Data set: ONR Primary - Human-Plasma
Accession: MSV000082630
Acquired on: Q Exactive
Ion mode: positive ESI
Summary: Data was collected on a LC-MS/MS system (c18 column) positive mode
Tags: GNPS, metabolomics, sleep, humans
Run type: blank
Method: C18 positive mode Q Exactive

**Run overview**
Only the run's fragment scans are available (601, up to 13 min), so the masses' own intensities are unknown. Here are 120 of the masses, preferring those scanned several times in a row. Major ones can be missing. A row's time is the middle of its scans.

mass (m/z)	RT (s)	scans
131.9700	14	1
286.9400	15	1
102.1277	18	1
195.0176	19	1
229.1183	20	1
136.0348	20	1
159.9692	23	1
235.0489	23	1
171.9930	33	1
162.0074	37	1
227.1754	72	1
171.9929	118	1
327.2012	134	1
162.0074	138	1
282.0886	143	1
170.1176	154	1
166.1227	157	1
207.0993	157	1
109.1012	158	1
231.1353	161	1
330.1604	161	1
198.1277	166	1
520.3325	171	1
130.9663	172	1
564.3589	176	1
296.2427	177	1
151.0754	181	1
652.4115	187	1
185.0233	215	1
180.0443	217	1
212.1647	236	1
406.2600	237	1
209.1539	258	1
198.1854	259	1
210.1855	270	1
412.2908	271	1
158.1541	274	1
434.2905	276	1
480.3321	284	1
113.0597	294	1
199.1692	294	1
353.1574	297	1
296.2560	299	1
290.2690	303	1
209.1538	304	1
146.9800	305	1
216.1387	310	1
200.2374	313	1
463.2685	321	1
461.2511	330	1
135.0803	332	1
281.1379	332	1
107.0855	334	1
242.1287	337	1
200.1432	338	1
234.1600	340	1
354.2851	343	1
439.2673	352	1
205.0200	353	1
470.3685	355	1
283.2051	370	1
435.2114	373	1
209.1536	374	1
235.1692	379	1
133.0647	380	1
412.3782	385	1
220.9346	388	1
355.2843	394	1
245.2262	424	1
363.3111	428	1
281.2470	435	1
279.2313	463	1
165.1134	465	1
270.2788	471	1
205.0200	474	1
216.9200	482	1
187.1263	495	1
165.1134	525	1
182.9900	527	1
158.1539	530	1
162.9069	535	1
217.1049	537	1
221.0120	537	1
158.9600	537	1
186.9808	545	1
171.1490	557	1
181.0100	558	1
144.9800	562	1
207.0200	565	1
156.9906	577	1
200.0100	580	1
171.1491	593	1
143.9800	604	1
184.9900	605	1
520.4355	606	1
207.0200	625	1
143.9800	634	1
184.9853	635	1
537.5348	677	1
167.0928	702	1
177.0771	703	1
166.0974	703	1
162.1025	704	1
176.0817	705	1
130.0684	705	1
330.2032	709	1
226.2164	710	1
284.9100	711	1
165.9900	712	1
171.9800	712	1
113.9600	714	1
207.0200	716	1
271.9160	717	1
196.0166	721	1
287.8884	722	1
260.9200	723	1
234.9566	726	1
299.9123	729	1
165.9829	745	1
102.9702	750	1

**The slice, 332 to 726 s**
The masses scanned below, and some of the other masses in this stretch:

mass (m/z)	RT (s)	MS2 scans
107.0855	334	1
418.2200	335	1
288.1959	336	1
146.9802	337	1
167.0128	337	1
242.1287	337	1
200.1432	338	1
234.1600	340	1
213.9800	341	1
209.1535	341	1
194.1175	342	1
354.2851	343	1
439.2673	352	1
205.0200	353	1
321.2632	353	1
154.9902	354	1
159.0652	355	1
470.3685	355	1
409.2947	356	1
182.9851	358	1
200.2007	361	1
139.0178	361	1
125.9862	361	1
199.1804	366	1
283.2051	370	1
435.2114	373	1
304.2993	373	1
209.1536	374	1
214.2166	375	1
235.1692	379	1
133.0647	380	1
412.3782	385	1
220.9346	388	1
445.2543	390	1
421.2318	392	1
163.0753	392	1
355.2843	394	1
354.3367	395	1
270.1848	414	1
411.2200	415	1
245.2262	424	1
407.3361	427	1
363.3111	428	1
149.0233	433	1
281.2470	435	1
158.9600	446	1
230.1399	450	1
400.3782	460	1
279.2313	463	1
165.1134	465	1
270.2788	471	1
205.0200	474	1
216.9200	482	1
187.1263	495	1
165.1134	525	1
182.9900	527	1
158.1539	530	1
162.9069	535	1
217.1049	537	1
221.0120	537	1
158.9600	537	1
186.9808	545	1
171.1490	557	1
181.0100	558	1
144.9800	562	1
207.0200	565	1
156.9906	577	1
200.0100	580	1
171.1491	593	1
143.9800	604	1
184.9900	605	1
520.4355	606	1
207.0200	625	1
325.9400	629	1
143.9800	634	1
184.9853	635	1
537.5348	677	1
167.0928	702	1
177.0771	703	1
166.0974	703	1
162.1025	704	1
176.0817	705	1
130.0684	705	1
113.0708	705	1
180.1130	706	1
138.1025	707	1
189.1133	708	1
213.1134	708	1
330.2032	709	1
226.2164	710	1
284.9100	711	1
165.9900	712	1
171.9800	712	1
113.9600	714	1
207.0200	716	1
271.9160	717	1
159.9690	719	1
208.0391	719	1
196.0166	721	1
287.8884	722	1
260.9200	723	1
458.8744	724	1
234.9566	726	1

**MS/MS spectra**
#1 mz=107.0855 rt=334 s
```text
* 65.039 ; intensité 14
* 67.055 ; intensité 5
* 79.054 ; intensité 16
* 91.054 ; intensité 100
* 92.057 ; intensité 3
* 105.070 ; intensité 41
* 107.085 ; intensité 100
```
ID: Composition C8H11+; not identified further. Confidence 1.00.
Assigned peaks:
107.085: precursor
91.054: C7H7+
79.054: C6H7+
67.055: C5H7+
65.039: C5H5+

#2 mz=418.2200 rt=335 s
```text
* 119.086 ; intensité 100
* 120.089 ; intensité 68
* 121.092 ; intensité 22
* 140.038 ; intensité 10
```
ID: Tentative composition C23H32NO6+. A better scan would help confirm this. Some main peaks are unassigned, so the spectrum may be mixed.

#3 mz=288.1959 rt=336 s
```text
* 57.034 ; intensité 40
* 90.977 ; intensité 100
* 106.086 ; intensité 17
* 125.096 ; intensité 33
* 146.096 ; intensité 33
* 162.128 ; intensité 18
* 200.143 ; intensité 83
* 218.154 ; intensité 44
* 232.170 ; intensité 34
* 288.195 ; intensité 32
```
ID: Tentative composition C18H26NO2+. A better scan would help confirm this. Confidence 0.86.
Assigned peaks:
288.195: precursor
232.170: C15H22NO+
218.154: C14H20NO+
200.143: C14H18N+
162.128: C11H16N+
146.096: C10H12N+
125.096: C8H13O+
106.086: C4H12NO2+
57.034: C3H5O+

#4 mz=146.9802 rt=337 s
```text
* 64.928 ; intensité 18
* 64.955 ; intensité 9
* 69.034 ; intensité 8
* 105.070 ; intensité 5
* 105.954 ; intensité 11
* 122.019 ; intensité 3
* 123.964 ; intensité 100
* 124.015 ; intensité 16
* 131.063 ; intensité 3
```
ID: Likely inorganic or metal-containing ion. A better scan would help confirm this. Confidence 0.78.

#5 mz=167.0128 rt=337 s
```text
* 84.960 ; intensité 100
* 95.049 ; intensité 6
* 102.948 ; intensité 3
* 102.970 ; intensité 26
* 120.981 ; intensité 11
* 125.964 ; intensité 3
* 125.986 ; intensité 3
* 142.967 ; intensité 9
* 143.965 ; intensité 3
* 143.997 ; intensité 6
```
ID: Likely inorganic or metal-containing ion. Confidence 0.80.

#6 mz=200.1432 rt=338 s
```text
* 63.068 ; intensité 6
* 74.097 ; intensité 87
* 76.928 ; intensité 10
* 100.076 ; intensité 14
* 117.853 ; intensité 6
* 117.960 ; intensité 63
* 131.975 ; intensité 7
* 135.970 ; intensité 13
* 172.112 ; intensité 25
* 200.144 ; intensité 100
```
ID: Composition C14H18N+; not identified further. A better scan would help confirm this. Confidence 0.91.
Assigned peaks:
200.144: precursor
172.112: C12H14N+
74.097: C4H12N+

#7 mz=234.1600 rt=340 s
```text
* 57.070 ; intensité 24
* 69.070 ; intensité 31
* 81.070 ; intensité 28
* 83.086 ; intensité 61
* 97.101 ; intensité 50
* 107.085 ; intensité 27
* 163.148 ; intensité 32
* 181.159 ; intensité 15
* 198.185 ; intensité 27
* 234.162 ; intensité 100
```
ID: By mass alone: 163.148 C12H19+, 107.085 C8H11+, 97.101 C7H13+, 83.086 C6H11+, 81.070 C6H9+, 69.070 C5H9+, 57.070 C4H9+. Formula candidates: C13H20N3O+ 0.40. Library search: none.

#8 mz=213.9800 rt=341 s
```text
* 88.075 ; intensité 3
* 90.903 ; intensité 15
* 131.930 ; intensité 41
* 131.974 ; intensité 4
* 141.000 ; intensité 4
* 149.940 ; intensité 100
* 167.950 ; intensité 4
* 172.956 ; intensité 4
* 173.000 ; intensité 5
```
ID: Likely inorganic or metal-containing ion. Confidence 0.80.

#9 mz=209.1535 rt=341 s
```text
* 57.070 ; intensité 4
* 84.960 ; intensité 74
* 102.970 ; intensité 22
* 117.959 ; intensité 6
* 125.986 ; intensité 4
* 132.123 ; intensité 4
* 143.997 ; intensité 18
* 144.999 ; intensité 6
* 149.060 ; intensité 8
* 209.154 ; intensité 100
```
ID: Tentative composition C13H21O2+. A better scan would help confirm this. Some main peaks are unassigned, so the spectrum may be mixed.

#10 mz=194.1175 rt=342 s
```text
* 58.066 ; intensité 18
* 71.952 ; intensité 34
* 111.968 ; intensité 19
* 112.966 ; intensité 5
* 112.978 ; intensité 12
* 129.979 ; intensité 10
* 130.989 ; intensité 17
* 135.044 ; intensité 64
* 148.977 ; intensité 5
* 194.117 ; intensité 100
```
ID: C11H16NO2+; most likely C11H16NO2 as [M]+. No structure assigned.

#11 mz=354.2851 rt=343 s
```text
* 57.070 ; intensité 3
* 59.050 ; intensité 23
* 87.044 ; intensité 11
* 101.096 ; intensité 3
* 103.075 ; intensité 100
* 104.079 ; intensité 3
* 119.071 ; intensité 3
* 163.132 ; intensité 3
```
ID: C17H40NO6+; most likely C17H36O6 as [M+NH4]+. No structure assigned. Confidence 0.95.
Assigned peaks:
103.075: C5H11O2+
87.044: C4H7O2+
59.050: C3H7O+
Chance of each structure for C17H36O6 [M+NH4]+:
CCCCOCCOCCOCOCCOCCOCCCC (42%)
none of these (58%)

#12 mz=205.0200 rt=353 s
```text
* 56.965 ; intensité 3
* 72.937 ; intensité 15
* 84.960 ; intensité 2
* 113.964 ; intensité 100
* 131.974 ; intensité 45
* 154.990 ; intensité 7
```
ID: Likely inorganic or metal-containing ion. Confidence 0.80.

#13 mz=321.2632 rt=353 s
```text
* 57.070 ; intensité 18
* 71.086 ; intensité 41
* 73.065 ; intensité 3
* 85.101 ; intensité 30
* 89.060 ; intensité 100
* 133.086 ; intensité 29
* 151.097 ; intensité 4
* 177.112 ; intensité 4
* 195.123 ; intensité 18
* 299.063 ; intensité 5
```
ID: C17H37O5+; most likely C17H36O5 as [M+H]+. No structure assigned. Confidence 0.99.
Assigned peaks:
195.123: C8H19O5+
85.101: C6H13+
71.086: C5H11+
57.070: C4H9+

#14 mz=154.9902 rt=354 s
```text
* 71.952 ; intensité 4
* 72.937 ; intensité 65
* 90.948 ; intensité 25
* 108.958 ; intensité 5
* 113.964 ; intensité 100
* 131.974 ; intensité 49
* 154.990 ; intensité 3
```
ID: Likely inorganic or metal-containing ion. Confidence 0.80.

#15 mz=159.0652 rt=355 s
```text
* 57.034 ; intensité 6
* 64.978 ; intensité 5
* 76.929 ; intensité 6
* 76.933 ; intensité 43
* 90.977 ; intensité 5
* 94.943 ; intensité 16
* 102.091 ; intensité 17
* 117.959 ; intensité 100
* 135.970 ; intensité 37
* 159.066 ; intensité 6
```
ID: Likely inorganic or metal-containing ion. Confidence 0.80.

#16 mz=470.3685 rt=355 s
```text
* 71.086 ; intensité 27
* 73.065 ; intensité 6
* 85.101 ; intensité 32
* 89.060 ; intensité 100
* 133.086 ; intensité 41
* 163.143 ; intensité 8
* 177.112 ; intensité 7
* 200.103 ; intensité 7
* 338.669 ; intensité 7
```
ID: [M+NH4]+ of C23H48O8; a weak lead is CCCCCCCCCOCCOCCOCCOCCOCCOCCOCCO or something close to it. Confidence 0.52.
Assigned peaks:
177.112: C8H17O4+
133.086: C6H13O3+
89.060: C4H9O2+
85.101: C6H13+
73.065: C4H9O+
71.086: C5H11+
Chance of each structure for C23H48O8 [M+NH4]+:
CCCCCCCCCOCCOCCOCCOCCOCCOCCOCCO (41%)
CCC(C)CCCCCOCCOCCOCCOCCOCCOCCOCCO (in silico) (3%)
CC(C)CCCCCCOCCOCCOCCOCCOCCOCCOCCO (in silico) (3%)
none of these (53%)

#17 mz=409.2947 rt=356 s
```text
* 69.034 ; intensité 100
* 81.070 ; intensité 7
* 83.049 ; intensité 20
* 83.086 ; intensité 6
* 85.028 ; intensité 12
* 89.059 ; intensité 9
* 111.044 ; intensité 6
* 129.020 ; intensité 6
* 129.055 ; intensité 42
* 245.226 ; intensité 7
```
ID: Composition C24H41O5+; not identified further. A better scan would help confirm this. Confidence 0.95.
Assigned peaks:
245.226: C18H29+
129.055: C6H9O3+
111.044: C6H7O2+
85.028: C4H5O2+
83.086: C6H11+
83.049: C5H7O+
81.070: C6H9+
69.034: C4H5O+
Chance of each structure:
CCCCCC=CCC=CCCCCCCCC(=O)OC1COC2C(O)COC12 as [M+H]+ (38%)
CCCCCCC(O)CC=CCCCCCCCC(=O)OC1COC2C(O)COC12 as [M+H-H2O]+ (4%)
CCCCCC=CCC=CCCCCCCCC(=O)OCC(O)C1OCC(O)C1O as [M+H-H2O]+ (3%)
none of these (55%)

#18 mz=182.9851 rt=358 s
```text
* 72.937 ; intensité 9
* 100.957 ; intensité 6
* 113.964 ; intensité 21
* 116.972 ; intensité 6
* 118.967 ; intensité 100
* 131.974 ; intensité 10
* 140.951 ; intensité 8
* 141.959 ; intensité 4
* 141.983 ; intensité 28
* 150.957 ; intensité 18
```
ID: Likely inorganic or metal-containing ion. Confidence 0.80.

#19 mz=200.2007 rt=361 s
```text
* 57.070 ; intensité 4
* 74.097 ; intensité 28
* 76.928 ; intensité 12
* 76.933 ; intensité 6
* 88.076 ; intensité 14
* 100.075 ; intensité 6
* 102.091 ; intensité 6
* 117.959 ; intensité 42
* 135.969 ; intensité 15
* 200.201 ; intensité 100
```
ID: Composition C12H26NO+; not identified further. A better scan would help confirm this.

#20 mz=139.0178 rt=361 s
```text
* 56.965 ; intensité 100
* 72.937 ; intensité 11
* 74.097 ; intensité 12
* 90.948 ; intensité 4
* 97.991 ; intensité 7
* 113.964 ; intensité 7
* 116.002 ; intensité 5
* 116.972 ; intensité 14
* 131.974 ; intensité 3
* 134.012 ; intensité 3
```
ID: Likely inorganic or metal-containing ion. Confidence 0.80.

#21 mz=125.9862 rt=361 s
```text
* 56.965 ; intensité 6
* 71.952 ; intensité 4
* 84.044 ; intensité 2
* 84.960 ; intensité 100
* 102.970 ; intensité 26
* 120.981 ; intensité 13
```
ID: Likely calcium adduct ion: CaC3H4NO2+. Confidence 0.65.

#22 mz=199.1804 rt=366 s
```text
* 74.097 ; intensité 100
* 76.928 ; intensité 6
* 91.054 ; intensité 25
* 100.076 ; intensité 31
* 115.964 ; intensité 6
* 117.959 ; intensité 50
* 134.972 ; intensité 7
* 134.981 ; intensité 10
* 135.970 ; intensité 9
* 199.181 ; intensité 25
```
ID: C11H23N2O+; most likely C11H22N2O as [M+H]+. No structure assigned. Confidence 0.93. Class: Organic carbonic acids and derivatives.
Assigned peaks:
199.181: precursor
100.076: C5H10NO+
91.054: C7H7+
74.097: C4H12N+
Chance of each structure for C11H22N2O [M+H]+:
3-cyclohexyl-1,1-diethylurea, CCN(CC)C(=O)NC1CCCCC1 (38%)
none of these (62%)

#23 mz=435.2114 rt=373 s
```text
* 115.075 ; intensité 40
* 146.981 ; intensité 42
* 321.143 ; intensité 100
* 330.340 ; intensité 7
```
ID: C18H37NaO8P+; most likely C18H37O8P as [M+Na]+. No structure assigned. Confidence 0.97.
Assigned peaks:
321.143: C12H27NaO6P+
146.981: C2H5NaO4P+
115.075: C6H11O2+
Chance of each structure for C18H37O8P [M+Na]+:
bis(2-butoxyethyl) 2-(4-oxobutoxy)ethyl phosphate, CCCCOCCOP(=O)(OCCOCCCC)OCCOCCCC=O (11%)
CCCCOCCOP(=O)(OCCOCCCC)OCCOC(=O)CCC (in silico) (8%)
CCCCOCCOP(=O)(OCCOCCCC)OCCOC(=O)C(C)C (in silico) (3%)
none of these (78%)

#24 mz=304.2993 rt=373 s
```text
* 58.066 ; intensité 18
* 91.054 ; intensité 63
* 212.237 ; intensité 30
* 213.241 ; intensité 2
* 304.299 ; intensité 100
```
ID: Benzododecinium, CCCCCCCCCCCC[N+](C)(C)Cc1ccccc1 or a close isomer (C21H38N, [M]+). Confidence 0.97. Class: Benzene and substituted derivatives.
Assigned peaks:
304.299: precursor
212.237: C14H30N+
91.054: C7H7+
58.066: C3H8N+

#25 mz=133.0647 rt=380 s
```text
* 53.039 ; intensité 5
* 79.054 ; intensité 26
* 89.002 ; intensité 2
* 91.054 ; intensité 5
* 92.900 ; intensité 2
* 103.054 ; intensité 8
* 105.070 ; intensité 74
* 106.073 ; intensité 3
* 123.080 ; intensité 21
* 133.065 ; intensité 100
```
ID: Composition C9H9O+; not identified further. Confidence 1.00.
Assigned peaks:
133.065: precursor
105.070: C8H9+
103.054: C8H7+
91.054: C7H7+
79.054: C6H7+
53.039: C4H5+

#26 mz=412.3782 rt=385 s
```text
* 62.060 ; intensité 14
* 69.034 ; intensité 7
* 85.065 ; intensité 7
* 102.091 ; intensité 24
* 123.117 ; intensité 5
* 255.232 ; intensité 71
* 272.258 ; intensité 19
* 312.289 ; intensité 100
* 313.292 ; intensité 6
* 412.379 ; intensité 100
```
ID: C25H50NO3+; most likely C25H49NO3 as [M+H]+. No structure assigned. Confidence 0.88. Class: Fatty Acyls.
Assigned peaks:
412.379: precursor
312.289: C19H38NO2+
272.258: C16H34NO2+
255.232: C16H31O2+
123.117: C9H15+
102.091: C5H12NO+
85.065: C5H9O+
69.034: C4H5O+
62.060: C2H8NO+
Chance of each structure for C25H49NO3 [M+H]+:
CCCCCCCCCCCCCC(=O)OCCN1C(C)(C)CC(O)CC1(C)C (in silico) (18%)
none of these (82%)

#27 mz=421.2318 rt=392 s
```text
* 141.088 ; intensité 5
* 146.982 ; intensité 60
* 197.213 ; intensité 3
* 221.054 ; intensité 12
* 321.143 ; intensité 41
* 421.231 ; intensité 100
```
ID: C18H39NaO7P+; most likely C18H39O7P as [M+Na]+. No structure assigned. Confidence 1.00.
Assigned peaks:
421.231: precursor
321.143: C12H27NaO6P+
221.054: C6H15NaO5P+
146.982: C2H5NaO4P+
141.088: C6H14NaO2+
Chance of each structure for C18H39O7P [M+Na]+:
Tri(butoxyethyl)phosphate, CCCCOCCOP(=O)(OCCOCCCC)OCCOCCCC (17%)
none of these (83%)

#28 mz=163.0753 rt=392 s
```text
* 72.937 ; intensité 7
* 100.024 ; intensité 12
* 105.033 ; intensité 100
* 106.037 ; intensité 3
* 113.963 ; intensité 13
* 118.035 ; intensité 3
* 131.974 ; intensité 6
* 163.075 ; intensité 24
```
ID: Composition C10H11O2+; not identified further. Confidence 0.92.
Assigned peaks:
163.075: precursor
105.033: C7H5O+

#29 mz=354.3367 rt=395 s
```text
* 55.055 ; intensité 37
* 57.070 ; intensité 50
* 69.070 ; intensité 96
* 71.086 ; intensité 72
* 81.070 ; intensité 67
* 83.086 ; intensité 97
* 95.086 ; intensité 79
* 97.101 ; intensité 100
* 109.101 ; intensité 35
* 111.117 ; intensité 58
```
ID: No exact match. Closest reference: FA 22:1 amide ([M+H]+ 338.3417), shifted by +15.9949 (+O). 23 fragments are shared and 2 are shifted. So [M+H]+ of C22H43NO2. The formula is firmer than the structure.
Assigned peaks:
111.117: C8H15+
109.101: C8H13+
97.101: C7H13+
95.086: C7H11+
83.086: C6H11+
81.070: C6H9+
71.086: C5H11+
69.070: C5H9+
57.070: C4H9+
55.055: C4H7+

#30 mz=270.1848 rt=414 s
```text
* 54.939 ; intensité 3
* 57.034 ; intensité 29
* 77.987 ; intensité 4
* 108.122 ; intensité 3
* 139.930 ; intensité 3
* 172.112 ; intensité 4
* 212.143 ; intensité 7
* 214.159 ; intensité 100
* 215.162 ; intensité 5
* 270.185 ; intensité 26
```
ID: C18H24NO+; most likely C18H23NO as [M+H]+. No structure assigned. Confidence 0.96.
Assigned peaks:
270.185: precursor
214.159: C15H20N+
212.143: C15H18N+
172.112: C12H14N+
57.034: C3H5O+

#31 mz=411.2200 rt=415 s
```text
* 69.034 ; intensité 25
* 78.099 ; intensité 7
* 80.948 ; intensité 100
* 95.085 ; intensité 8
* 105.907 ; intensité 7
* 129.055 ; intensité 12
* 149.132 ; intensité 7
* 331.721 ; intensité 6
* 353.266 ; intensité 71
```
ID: By mass alone: 149.132 C11H17+, 129.055 C6H9O3+, 95.085 C7H11+, 69.034 C4H5O+. Formula: undetermined. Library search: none.

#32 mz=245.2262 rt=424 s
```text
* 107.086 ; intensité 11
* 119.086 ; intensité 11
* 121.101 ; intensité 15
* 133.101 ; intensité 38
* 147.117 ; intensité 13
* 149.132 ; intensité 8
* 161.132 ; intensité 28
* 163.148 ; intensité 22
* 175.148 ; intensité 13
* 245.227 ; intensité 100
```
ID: Composition C18H29+; not identified further. Confidence 1.00.
Assigned peaks:
245.227: precursor
175.148: C13H19+
163.148: C12H19+
161.132: C12H17+
149.132: C11H17+
147.117: C11H15+
133.101: C10H13+
121.101: C9H13+
119.086: C9H11+
107.086: C8H11+

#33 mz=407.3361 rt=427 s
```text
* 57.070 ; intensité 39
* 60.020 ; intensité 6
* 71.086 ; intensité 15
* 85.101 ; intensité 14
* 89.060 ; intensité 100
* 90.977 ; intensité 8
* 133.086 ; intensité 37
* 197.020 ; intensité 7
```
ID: Tentative: Laureth-5 (C22H46O6, [M+H]+), CCCCCCCCCCCCOCCOCCOCCOCCOCCO, or a close isomer. Branching and double-bond position are not determined by this spectrum.
Assigned peaks:
85.101: C6H13+
71.086: C5H11+
57.070: C4H9+

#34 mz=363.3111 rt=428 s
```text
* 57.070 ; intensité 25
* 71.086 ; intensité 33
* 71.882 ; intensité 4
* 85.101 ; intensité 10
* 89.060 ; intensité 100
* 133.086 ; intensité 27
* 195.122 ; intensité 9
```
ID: Level 3: C20H42O5 | [M+H]+ | 3,6,9,12-Tetraoxatetracosan-1-ol or isomer | C(CC)CCCCCCCCCOCCOCCOCCOCCO Branching and double-bond position are not determined by this spectrum.
Assigned peaks:
195.122: C8H19O5+
85.101: C6H13+
71.086: C5H11+
57.070: C4H9+

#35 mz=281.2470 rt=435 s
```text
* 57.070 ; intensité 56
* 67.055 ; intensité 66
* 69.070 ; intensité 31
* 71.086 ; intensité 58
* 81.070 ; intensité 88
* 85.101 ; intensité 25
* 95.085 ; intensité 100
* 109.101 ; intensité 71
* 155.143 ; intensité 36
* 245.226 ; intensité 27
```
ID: Composition C18H33O2+; not identified further. Confidence 1.00.
Assigned peaks:
245.226: C18H29+
155.143: C10H19O+
109.101: C8H13+
95.085: C7H11+
85.101: C6H13+
81.070: C6H9+
71.086: C5H11+
69.070: C5H9+
67.055: C5H7+
57.070: C4H9+

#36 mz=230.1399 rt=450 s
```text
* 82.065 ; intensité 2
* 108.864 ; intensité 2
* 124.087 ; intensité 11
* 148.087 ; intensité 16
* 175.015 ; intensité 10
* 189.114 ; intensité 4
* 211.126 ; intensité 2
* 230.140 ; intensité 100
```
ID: Composition C12H16N5+; not identified further. Confidence 0.91.
Assigned peaks:
230.140: precursor
189.114: C10H13N4+
148.087: C8H10N3+
124.087: C6H10N3+
82.065: C5H8N+

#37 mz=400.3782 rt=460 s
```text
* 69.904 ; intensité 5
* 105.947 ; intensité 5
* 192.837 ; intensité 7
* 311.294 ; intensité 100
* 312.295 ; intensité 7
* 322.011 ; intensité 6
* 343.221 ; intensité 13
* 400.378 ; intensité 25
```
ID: Composition C24H50NO3+; not identified further. Confidence 0.99.
Assigned peaks:
400.378: precursor
311.294: C20H39O2+
Chance of each structure for C24H50NO3 [M]+:
2-hydroxyethyl-dimethyl-(2-octadecanoyloxyethyl)azanium, CCCCCCCCCCCCCCCCCC(=O)OCC[N+](C)(C)CCO (46%)
none of these (54%)

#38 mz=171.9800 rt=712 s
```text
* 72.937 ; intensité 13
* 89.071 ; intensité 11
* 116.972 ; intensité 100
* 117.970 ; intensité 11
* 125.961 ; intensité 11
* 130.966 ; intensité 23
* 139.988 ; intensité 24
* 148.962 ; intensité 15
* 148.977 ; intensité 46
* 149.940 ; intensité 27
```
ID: Likely inorganic or metal-containing ion. Confidence 0.80.

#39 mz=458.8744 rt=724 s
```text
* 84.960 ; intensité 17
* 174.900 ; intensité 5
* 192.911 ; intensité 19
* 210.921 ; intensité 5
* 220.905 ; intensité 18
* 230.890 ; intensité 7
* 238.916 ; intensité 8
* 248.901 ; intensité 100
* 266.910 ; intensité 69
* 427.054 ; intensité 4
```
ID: Likely inorganic or metal-containing ion. Confidence 0.80.

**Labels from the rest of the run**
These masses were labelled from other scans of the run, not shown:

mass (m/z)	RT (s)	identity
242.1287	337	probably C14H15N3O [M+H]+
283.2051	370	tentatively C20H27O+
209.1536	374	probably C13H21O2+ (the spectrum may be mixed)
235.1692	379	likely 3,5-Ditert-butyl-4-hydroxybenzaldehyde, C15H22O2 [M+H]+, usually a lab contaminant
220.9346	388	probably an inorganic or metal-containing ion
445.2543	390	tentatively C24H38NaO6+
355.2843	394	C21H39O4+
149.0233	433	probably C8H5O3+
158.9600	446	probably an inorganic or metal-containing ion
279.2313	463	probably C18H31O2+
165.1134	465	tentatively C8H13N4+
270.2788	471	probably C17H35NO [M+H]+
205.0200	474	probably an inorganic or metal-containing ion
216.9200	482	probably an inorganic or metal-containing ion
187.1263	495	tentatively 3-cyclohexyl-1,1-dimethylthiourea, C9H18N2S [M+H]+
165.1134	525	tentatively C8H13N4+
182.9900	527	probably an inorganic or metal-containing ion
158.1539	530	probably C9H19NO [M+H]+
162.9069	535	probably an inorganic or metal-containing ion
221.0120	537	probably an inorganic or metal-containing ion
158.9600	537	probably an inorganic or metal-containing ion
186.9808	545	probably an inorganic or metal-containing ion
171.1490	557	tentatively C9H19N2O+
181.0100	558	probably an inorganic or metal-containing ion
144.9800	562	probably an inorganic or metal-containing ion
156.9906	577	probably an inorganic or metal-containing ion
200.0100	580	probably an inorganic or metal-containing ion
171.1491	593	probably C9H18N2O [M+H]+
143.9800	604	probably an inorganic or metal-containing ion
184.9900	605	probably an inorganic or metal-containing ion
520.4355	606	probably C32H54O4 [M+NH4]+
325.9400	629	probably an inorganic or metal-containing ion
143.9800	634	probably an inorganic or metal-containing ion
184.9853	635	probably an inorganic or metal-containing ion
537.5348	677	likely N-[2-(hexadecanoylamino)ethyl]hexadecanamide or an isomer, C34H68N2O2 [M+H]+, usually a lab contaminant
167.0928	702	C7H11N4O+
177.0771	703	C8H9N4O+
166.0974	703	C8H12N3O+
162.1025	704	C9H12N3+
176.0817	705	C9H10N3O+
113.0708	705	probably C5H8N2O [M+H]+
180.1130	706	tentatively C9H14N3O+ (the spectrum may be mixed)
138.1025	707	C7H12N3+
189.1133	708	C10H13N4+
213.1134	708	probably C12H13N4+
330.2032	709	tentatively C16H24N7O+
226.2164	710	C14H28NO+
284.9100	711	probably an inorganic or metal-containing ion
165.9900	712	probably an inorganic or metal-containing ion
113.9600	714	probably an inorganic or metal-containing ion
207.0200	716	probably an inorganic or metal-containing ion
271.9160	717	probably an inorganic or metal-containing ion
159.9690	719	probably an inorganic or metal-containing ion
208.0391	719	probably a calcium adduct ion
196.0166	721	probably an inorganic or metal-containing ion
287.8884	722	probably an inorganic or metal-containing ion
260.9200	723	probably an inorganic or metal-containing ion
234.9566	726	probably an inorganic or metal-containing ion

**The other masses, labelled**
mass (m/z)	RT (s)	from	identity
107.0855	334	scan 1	C8H11+
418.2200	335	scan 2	tentatively C23H32NO6+ (the spectrum may be mixed)
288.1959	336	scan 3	tentatively C18H26NO2+
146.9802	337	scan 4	probably an inorganic or metal-containing ion
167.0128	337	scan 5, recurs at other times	probably an inorganic or metal-containing ion (perhaps background, or a peak's tail)
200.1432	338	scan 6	probably C14H18N+
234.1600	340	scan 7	no label
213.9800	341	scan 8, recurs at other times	probably an inorganic or metal-containing ion (perhaps background, or a peak's tail)
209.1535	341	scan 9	tentatively C13H21O2+ (the spectrum may be mixed)
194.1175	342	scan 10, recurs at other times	probably C11H16NO2 [M]+ (perhaps background, or a peak's tail)
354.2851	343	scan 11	probably C17H36O6 [M+NH4]+
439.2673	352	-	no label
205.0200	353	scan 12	probably an inorganic or metal-containing ion
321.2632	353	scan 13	probably C17H36O5 [M+H]+
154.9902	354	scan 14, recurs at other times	probably an inorganic or metal-containing ion (perhaps background, or a peak's tail)
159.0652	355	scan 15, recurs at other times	probably an inorganic or metal-containing ion (perhaps background, or a peak's tail)
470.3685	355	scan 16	tentatively CCCCCCCCCOCCOCCOCCOCCOCCOCCOCCO or an isomer, C23H48O8 [M+NH4]+, usually a lab contaminant
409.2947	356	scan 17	probably C24H41O5+
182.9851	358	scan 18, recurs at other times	probably an inorganic or metal-containing ion (perhaps background, or a peak's tail)
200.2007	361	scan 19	probably C12H26NO+
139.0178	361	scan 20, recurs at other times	probably an inorganic or metal-containing ion (perhaps background, or a peak's tail)
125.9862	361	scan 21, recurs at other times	probably a calcium adduct ion (perhaps background, or a peak's tail)
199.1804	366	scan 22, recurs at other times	probably C11H22N2O [M+H]+ (perhaps background, or a peak's tail)
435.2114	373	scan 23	probably C18H37O8P [M+Na]+
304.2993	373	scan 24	Benzododecinium or an isomer, C21H38N [M]+, usually a lab contaminant
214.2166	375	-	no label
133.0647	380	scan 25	C9H9O+
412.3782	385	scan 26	probably C25H49NO3 [M+H]+
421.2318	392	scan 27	probably C18H39O7P [M+Na]+
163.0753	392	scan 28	C10H11O2+
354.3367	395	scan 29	probably C22H43NO2 [M+H]+
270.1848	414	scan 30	probably C18H23NO [M+H]+
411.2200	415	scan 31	no label
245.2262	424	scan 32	C18H29+
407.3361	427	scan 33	tentatively Laureth-5 or an isomer, C22H46O6 [M+H]+, usually a lab contaminant
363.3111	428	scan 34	tentatively 3,6,9,12-Tetraoxatetracosan-1-ol or an isomer, C20H42O5 [M+H]+, usually a lab contaminant
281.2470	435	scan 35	C18H33O2+
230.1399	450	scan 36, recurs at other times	C12H16N5+ (perhaps background, or a peak's tail)
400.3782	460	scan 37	C24H50NO3+
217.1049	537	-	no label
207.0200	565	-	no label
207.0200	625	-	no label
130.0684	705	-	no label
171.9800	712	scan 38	probably an inorganic or metal-containing ion
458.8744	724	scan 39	probably an inorganic or metal-containing ion